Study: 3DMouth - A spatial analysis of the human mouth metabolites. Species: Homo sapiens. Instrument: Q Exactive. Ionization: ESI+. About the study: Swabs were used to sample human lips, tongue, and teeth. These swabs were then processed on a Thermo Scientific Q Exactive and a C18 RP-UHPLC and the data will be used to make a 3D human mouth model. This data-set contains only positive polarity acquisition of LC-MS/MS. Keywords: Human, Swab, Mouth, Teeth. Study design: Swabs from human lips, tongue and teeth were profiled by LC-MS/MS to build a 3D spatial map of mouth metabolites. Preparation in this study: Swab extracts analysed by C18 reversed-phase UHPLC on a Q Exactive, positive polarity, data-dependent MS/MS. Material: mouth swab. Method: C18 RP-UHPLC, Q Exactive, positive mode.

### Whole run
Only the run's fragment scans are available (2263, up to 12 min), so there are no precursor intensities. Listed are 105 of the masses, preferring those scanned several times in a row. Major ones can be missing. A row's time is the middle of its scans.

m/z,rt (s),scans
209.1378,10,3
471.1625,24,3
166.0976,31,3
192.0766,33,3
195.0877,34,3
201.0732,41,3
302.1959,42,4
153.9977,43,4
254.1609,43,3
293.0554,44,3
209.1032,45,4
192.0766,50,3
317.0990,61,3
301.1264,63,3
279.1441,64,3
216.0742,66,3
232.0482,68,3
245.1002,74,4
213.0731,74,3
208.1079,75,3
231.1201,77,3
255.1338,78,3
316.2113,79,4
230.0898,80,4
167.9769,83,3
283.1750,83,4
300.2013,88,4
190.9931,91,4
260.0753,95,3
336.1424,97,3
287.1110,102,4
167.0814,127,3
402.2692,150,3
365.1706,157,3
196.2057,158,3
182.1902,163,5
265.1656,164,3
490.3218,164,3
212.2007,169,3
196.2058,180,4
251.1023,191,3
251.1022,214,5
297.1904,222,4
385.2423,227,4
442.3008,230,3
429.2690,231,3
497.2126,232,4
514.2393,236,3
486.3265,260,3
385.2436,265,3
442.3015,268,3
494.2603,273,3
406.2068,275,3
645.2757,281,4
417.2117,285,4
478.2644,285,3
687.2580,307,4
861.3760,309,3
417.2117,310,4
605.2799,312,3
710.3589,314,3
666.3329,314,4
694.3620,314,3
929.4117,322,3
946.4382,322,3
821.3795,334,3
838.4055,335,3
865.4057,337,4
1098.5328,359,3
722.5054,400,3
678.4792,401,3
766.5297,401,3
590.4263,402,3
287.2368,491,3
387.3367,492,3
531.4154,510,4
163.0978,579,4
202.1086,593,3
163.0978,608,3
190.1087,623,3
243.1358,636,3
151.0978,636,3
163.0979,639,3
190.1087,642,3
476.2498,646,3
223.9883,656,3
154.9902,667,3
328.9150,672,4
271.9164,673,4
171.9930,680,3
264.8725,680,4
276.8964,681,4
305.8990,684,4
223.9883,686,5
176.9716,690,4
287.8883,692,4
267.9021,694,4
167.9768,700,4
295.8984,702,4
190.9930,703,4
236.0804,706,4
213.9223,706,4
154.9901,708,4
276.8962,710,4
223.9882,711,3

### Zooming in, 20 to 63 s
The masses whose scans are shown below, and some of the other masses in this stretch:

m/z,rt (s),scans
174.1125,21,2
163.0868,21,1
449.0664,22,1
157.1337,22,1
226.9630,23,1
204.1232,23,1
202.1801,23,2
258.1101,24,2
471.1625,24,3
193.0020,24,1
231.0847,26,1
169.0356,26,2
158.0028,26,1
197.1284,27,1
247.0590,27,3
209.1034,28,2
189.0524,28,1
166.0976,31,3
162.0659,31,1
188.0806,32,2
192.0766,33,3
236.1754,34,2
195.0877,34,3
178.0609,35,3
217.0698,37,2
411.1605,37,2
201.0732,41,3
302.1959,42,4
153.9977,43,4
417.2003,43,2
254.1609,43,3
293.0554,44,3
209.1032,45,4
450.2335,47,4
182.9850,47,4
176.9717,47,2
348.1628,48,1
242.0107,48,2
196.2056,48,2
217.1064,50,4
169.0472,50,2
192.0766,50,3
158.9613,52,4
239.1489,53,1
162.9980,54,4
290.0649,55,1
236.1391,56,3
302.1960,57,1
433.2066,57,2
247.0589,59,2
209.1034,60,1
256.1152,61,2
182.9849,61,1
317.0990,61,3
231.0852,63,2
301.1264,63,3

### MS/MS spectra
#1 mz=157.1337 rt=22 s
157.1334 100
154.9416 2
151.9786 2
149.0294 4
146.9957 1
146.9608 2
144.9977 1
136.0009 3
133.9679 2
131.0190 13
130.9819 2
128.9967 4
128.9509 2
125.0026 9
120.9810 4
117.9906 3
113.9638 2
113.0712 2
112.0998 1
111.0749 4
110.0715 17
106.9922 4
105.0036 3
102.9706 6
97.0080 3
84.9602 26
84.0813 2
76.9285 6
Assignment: Tentative composition C8H17N2O+. A better scan would help confirm this.

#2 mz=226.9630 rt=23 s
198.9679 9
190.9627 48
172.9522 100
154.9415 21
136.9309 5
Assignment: Reads as inorganic or metal-containing ion.

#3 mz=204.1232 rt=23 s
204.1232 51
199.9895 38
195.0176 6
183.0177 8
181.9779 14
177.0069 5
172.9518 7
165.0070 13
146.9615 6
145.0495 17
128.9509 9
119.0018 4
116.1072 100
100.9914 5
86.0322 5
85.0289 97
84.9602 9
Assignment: Ion formula C9H18NO4+; adduct and structure open. A better scan would help confirm this.
Peak formulas, by exact mass: 204.1232 precursor; 145.0495 C6H9O4+ loss of C3H9N; 116.1072 C6H14NO+ loss of C3H4O3; 85.0289 C4H5O2+

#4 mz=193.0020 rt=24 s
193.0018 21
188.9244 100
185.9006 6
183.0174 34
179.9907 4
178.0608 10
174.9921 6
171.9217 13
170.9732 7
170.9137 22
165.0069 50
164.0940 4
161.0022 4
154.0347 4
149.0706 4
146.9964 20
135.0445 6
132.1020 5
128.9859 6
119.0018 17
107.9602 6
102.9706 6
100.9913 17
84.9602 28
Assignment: Mass differences fit CO to 165.0069, CH2O2 to 146.9964, C2H2O3 to 119.0018. No formula scored well. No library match.

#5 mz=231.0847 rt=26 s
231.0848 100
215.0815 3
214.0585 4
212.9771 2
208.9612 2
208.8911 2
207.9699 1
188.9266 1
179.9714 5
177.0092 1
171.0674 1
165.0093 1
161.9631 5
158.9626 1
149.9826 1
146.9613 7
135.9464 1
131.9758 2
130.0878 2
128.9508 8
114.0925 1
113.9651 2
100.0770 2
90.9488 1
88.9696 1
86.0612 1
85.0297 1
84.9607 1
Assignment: Tentative composition C9H12N4NaO2+. This ion alone may not settle the call.

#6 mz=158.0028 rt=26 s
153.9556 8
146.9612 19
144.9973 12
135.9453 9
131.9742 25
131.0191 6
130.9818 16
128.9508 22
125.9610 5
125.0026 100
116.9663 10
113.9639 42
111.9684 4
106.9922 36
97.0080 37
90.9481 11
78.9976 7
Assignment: Reads as inorganic or metal-containing ion.

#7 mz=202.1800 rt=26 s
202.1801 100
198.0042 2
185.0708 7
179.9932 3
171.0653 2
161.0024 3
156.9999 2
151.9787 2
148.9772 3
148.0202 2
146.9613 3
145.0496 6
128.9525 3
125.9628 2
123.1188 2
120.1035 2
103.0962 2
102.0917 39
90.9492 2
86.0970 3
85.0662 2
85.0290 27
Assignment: Ion formula C11H24NO2+; adduct and structure open.
Peak formulas, by exact mass: 202.1801 precursor; 120.1035 C5H14NO2+ loss of C6H10; 102.0917 C5H12NO+; 86.0970 C5H12N+; 85.0662 C5H9O+; 85.0290 C4H5O2+
Candidates for C11H23NO2 [M+H]+, with the chance of each: 4-Hydroxy-1-(2-hydroxyethyl)-2,2,6,6-tetramethylpiperidine, CC1(C)CC(O)CC(C)(C)N1CCO (0.11); other (0.89)

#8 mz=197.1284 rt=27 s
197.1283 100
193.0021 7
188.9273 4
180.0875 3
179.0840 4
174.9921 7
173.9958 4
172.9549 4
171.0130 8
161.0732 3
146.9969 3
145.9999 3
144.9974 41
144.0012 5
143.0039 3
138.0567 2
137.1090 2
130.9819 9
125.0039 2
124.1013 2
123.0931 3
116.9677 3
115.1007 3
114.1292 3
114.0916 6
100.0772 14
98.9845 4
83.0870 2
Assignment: Tentative composition C10H17N2O2+. A better scan would help confirm this.

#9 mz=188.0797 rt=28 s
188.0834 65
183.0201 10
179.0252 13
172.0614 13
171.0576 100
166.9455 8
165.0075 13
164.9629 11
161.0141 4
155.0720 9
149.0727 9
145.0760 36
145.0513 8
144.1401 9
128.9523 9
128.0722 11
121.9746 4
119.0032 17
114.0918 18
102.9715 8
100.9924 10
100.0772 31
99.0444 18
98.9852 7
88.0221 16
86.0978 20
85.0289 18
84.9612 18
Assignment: Low-mass fragments fit 128.0722 C6H10NO2+. No formula scored well. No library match.

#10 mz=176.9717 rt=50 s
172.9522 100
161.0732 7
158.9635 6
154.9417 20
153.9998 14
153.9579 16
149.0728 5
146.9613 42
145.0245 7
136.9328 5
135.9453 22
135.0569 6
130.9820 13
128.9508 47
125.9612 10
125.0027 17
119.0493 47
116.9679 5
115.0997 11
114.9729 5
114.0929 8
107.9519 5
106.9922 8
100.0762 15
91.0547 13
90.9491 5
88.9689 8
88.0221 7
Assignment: Reads as iron adduct ion (FeC3H7NO4+).

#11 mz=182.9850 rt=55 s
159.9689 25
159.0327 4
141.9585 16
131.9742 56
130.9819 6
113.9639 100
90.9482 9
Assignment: Reads as inorganic or metal-containing ion.

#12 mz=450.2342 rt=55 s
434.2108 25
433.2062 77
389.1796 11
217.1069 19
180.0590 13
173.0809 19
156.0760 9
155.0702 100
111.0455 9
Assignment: [M+NH4]+ of C20H32O10, probably 1,4,7,14,17,20-hexaoxacyclohexacosane-8,13,21,26-tetrone, O=C1CCCCC(=O)OCCOCCOC(=O)CCCCC(=O)OCCOCCO1.
Peak formulas, by exact mass: 433.2062 C20H33O10+ loss of NH3; 389.1796 C18H29O9+ loss of C2H7NO; 217.1069 C10H17O5+; 173.0809 C8H13O4+; 111.0455 C6H7O2+
Candidates for C20H32O10 [M+NH4]+, with the chance of each: 1,4,7,14,17,20-hexaoxacyclohexacosane-8,13,21,26-tetrone, O=C1CCCCC(=O)OCCOCCOC(=O)CCCCC(=O)OCCOCCO1 (0.73); other (0.27)

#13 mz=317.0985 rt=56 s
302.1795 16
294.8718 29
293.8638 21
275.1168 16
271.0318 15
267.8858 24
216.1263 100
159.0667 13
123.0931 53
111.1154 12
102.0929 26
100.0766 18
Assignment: Low-mass fragments fit 123.0931 C7H11N2+, 102.0929 C5H12NO+. No formula scored well. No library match.

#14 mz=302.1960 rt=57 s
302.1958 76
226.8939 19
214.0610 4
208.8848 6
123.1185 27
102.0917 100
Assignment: [M+H]+ of C15H27NO5; best candidate, uncertain: CC1(C)CC(OC(=O)CCC(=O)O)CC(C)(C)N1CCO.
Peak formulas, by exact mass: 302.1958 precursor; 123.1185 C9H15+; 102.0917 C5H12NO+
Candidates for C15H27NO5 [M+H]+, with the chance of each: CC1(C)CC(OC(=O)CCC(=O)O)CC(C)(C)N1CCO (0.63); CC1(C)CC(O)CC(C)(C)N1CCOC(=O)CCC(=O)O (0.05); CCON1C(C)(C)CC(OC(=O)CCC(=O)O)CC1(C)C (0.04); CC(O)N1C(C)(C)CC(OC(=O)CCC(=O)O)CC1(C)C (0.03); other (0.25)

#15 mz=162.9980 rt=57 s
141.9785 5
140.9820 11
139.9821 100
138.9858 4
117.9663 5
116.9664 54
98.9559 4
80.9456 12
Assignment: Reads as inorganic or metal-containing ion.

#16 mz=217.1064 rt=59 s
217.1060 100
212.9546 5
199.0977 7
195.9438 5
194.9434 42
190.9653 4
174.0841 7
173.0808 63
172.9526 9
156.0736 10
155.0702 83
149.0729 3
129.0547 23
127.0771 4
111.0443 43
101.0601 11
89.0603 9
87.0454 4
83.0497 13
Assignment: [M+H]+ of C10H16O5; best candidate, uncertain: Lactone G (AA-DEG), O=C1CCCCC(=O)OCCOCCO1.
Peak formulas, by exact mass: 217.1060 precursor; 199.0977 C10H15O4+ loss of H2O; 173.0808 C8H13O4+ loss of C2H4O; 129.0547 C6H9O3+ loss of C4H8O2; 111.0443 C6H7O2+; 101.0601 C5H9O2+; 89.0603 C4H9O2+; 87.0454 C4H7O2+; 83.0497 C5H7O+
Candidates for C10H16O5 [M+H]+, with the chance of each: Lactone G (AA-DEG), O=C1CCCCC(=O)OCCOCCO1 (0.62); other (0.38)

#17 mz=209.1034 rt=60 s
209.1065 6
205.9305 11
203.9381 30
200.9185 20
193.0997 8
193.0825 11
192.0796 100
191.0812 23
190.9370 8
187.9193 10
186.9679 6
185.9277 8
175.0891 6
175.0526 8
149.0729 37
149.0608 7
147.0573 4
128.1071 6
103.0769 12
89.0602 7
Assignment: Ion formula C9H13N4O2+; adduct and structure open. A better scan would help confirm this. Some main peaks are unassigned, so the spectrum may be mixed.

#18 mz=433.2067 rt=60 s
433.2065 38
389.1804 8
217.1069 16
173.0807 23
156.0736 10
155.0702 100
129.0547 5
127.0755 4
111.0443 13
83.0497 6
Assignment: [M+H]+ of C20H32O10; best candidate, uncertain: 1,4,7,14,17,20-hexaoxacyclohexacosane-8,13,21,26-tetrone, O=C1CCCCC(=O)OCCOCCOC(=O)CCCCC(=O)OCCOCCO1. Likely class: Carboxylic acids and derivatives.
Peak formulas, by exact mass: 433.2065 precursor; 389.1804 C18H29O9+ loss of C2H4O; 217.1069 C10H17O5+; 173.0807 C8H13O4+; 129.0547 C6H9O3+; 127.0755 C7H11O2+; 111.0443 C6H7O2+; 83.0497 C5H7O+
Candidates for C20H32O10 [M+H]+, with the chance of each: 1,4,7,14,17,20-hexaoxacyclohexacosane-8,13,21,26-tetrone, O=C1CCCCC(=O)OCCOCCOC(=O)CCCCC(=O)OCCOCCO1 (0.67); other (0.33)

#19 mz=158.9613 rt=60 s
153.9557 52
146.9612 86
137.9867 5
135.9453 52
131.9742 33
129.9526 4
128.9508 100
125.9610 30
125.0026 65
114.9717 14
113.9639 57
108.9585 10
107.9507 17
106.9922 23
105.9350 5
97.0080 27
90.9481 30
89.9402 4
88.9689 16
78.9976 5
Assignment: Reads as salt cluster ion.

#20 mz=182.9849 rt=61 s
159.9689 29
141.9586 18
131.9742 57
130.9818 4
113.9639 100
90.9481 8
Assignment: Reads as inorganic or metal-containing ion.

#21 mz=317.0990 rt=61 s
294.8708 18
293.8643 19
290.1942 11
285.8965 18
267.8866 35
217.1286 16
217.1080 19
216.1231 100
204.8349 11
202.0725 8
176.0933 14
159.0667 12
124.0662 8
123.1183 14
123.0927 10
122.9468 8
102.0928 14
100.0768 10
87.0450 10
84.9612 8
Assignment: Low-mass fragments fit 123.1183 C9H15+, 123.0927 C7H11N2+, 102.0928 C5H12NO+, 100.0768 C5H10NO+, 87.0450 C4H7O2+. No formula scored well. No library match.

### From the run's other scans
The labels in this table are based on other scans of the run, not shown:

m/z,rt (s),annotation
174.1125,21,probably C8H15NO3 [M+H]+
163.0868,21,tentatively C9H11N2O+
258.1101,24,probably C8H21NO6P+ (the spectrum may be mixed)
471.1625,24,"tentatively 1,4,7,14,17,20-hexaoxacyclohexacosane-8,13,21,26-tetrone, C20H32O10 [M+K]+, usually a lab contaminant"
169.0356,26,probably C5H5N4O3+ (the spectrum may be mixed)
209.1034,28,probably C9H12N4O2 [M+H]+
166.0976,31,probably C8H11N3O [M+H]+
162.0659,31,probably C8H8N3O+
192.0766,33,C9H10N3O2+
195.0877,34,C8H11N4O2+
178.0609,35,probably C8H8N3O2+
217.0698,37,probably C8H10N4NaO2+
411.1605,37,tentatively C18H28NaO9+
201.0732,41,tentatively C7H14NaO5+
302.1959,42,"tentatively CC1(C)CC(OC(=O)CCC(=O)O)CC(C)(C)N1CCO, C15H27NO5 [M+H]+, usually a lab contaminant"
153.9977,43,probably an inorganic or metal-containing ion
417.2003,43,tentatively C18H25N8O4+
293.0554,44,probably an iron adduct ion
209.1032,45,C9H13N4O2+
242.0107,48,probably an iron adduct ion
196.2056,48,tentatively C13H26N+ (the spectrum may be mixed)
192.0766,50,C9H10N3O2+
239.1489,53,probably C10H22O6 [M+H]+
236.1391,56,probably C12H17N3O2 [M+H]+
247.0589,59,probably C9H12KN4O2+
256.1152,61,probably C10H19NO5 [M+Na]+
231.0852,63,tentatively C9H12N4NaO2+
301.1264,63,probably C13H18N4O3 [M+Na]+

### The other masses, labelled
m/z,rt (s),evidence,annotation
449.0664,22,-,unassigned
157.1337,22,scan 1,tentatively C8H17N2O+
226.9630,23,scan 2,probably an inorganic or metal-containing ion
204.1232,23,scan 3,probably C9H18NO4+
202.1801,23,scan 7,C11H24NO2+
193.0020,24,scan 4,unassigned
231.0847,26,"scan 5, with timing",probably [M+Na]+ of the molecule that gives 209.1034 (C9H12N4O2)
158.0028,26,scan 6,probably an inorganic or metal-containing ion
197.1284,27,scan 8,tentatively C10H17N2O2+
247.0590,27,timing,probably [M+K]+ of the molecule that gives 209.1034 (C9H12N4O2)
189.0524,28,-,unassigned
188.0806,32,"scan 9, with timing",probably [M+Na]+ of the molecule that gives 166.0976 (C8H11N3O)
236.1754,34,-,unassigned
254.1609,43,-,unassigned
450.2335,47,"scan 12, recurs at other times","likely 1,4,7,14,17,20-hexaoxacyclohexacosane-8,13,21,26-tetrone, C20H32O10 [M+NH4]+, usually a lab contaminant (perhaps background, or a peak's tail)"
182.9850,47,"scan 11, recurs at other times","probably an inorganic or metal-containing ion (perhaps background, or a peak's tail)"
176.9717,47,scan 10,probably an iron adduct ion
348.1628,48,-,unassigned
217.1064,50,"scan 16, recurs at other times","tentatively Lactone G (AA-DEG), C10H16O5 [M+H]+, usually a lab contaminant (perhaps background, or a peak's tail)"
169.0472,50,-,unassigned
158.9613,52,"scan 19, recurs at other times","probably a salt cluster ion (perhaps background, or a peak's tail)"
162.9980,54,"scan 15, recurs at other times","probably an inorganic or metal-containing ion (perhaps background, or a peak's tail)"
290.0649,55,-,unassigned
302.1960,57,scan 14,"tentatively CC1(C)CC(OC(=O)CCC(=O)O)CC(C)(C)N1CCO, C15H27NO5 [M+H]+, usually a lab contaminant"
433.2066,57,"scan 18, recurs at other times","tentatively 1,4,7,14,17,20-hexaoxacyclohexacosane-8,13,21,26-tetrone, C20H32O10 [M+H]+, usually a lab contaminant (perhaps background, or a peak's tail)"
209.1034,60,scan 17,probably C9H13N4O2+ (the spectrum may be mixed)
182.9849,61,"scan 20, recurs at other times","probably an inorganic or metal-containing ion (perhaps background, or a peak's tail)"
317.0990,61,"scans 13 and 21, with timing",probably [M+K]+ of the molecule that gives 301.1264 (C13H18N4O3)

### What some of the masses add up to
- At 28 s, 3 masses probably come from one molecule, C9H12N4O2: 209.1034 [M+H]+, 231.0847 [M+Na]+ and 247.0590 [M+K]+.
- At 31 s, 2 masses probably come from one molecule, C8H11N3O: 166.0976 [M+H]+ and 188.0806 [M+Na]+.
- At 63 s, 2 masses probably come from one molecule, C13H18N4O3: 301.1264 [M+Na]+ and 317.0990 [M+K]+.